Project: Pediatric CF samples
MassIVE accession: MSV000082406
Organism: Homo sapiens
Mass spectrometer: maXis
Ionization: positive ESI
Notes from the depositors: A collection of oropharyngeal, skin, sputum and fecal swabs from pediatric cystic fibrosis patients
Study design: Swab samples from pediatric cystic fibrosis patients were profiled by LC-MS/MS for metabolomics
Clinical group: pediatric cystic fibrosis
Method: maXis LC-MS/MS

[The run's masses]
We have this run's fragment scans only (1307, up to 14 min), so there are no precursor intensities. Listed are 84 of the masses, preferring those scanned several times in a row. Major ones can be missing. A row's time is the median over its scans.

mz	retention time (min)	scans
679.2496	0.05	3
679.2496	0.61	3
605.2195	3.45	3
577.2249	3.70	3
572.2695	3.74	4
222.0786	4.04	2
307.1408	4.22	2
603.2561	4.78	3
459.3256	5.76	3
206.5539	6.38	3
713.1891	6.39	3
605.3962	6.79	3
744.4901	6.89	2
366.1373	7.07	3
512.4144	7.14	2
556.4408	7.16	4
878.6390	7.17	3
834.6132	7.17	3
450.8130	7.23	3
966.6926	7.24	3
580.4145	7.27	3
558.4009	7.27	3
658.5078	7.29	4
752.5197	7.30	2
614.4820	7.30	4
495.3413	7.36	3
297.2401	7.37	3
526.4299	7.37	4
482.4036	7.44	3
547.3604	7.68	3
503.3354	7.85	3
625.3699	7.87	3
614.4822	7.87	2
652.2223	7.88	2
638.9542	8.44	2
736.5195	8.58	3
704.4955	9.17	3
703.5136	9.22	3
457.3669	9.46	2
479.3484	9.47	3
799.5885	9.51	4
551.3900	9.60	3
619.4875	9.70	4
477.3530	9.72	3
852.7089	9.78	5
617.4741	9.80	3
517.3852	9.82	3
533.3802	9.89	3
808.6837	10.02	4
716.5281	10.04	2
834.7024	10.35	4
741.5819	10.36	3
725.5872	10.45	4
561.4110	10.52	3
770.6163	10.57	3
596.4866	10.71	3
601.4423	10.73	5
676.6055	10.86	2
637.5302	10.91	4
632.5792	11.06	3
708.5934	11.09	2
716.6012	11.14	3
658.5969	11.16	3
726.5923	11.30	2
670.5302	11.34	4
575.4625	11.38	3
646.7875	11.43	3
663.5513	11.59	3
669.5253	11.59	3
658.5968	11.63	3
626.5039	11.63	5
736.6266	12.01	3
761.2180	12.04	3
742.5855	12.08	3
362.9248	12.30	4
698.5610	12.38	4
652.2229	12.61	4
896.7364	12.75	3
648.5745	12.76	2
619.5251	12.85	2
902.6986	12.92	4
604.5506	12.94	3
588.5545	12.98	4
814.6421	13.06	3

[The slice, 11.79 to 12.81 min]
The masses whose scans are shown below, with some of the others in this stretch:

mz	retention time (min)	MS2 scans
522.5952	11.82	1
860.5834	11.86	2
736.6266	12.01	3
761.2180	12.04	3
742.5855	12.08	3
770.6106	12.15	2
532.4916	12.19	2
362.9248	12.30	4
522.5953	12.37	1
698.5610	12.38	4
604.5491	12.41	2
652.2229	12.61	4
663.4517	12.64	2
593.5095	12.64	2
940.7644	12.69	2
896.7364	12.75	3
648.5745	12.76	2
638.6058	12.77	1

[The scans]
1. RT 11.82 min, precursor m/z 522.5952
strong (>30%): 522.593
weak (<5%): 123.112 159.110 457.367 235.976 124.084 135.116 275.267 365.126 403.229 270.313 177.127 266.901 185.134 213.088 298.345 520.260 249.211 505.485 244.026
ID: Tentative composition C36H76N+.

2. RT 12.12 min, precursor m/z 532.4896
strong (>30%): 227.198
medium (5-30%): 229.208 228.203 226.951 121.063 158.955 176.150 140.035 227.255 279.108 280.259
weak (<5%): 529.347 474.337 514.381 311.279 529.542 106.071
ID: Ion formula C31H66NO5+; adduct and structure open. A better scan would help confirm this. Some main peaks are unassigned, so the spectrum may be mixed.

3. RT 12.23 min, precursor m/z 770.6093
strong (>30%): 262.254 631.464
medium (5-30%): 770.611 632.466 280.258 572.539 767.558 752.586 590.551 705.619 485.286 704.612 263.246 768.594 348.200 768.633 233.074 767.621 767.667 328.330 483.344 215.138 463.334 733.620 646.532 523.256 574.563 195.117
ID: Tentative composition C44H84NO9+.

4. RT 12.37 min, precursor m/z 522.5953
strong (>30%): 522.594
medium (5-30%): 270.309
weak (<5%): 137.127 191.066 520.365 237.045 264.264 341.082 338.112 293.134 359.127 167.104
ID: Tentative composition C36H76N+.

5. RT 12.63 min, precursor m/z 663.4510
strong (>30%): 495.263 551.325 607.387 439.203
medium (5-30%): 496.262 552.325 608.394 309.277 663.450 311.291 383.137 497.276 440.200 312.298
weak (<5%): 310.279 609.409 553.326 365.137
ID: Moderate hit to Tris(2,4-di-tert-butylphenyl)phosphate, CC(C)(C)c1ccc(OP(=O)(Oc2ccc(C(C)(C)C)cc2C(C)(C)C)Oc2ccc(C(C)(C)C)cc2C(C)(C)C)c(C(C)(C)C)c1; C42H63O4P as [M+H]+. The formula is firmer than the structure.
Assigned peaks: 439.203 C26H32O4P+; 495.263 C30H40O4P+ (loss of C12H24); 551.325 C34H48O4P+ (loss of C8H16); 607.387 C38H56O4P+ (loss of C4H8); 608.394 C38H57O4P+•; 663.450 C42H64O4P+ (precursor)

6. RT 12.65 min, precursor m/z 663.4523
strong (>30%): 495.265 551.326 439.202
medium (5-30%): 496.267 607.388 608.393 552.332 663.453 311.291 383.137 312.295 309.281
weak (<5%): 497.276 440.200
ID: C42H63O4P, seen as [M+H]+. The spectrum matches Tris(2,4-di-tert-butylphenyl)phosphate, CC(C)(C)c1ccc(OP(=O)(Oc2ccc(C(C)(C)C)cc2C(C)(C)C)Oc2ccc(C(C)(C)C)cc2C(C)(C)C)c(C(C)(C)C)c1 (MSI level 2).
Assigned peaks: 439.202 C26H32O4P+; 495.265 C30H40O4P+ (loss of C12H24); 551.326 C34H48O4P+ (loss of C8H16); 607.388 C38H56O4P+ (loss of C4H8); 663.453 C42H64O4P+ (precursor)

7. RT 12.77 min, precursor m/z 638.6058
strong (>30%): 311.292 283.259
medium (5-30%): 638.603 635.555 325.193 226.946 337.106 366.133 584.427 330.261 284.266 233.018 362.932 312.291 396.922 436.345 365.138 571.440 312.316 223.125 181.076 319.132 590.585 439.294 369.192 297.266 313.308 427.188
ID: Tentative composition C40H80NO4+.

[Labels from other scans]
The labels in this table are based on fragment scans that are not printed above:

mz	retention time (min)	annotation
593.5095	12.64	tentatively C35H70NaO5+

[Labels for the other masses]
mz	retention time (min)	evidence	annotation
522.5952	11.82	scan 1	tentatively C36H76N+
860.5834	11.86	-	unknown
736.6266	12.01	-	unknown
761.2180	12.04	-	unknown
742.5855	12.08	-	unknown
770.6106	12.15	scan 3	tentatively C44H84NO9+
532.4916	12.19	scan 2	probably C31H66NO5+ (the spectrum may be mixed)
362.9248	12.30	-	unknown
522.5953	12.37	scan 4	tentatively C36H76N+
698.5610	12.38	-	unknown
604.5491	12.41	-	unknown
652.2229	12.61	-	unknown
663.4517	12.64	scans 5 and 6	putatively Tris(2,4-di-tert-butylphenyl)phosphate, C42H63O4P [M+H]+, usually a lab contaminant
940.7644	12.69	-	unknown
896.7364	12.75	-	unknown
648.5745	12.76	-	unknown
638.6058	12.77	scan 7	tentatively C40H80NO4+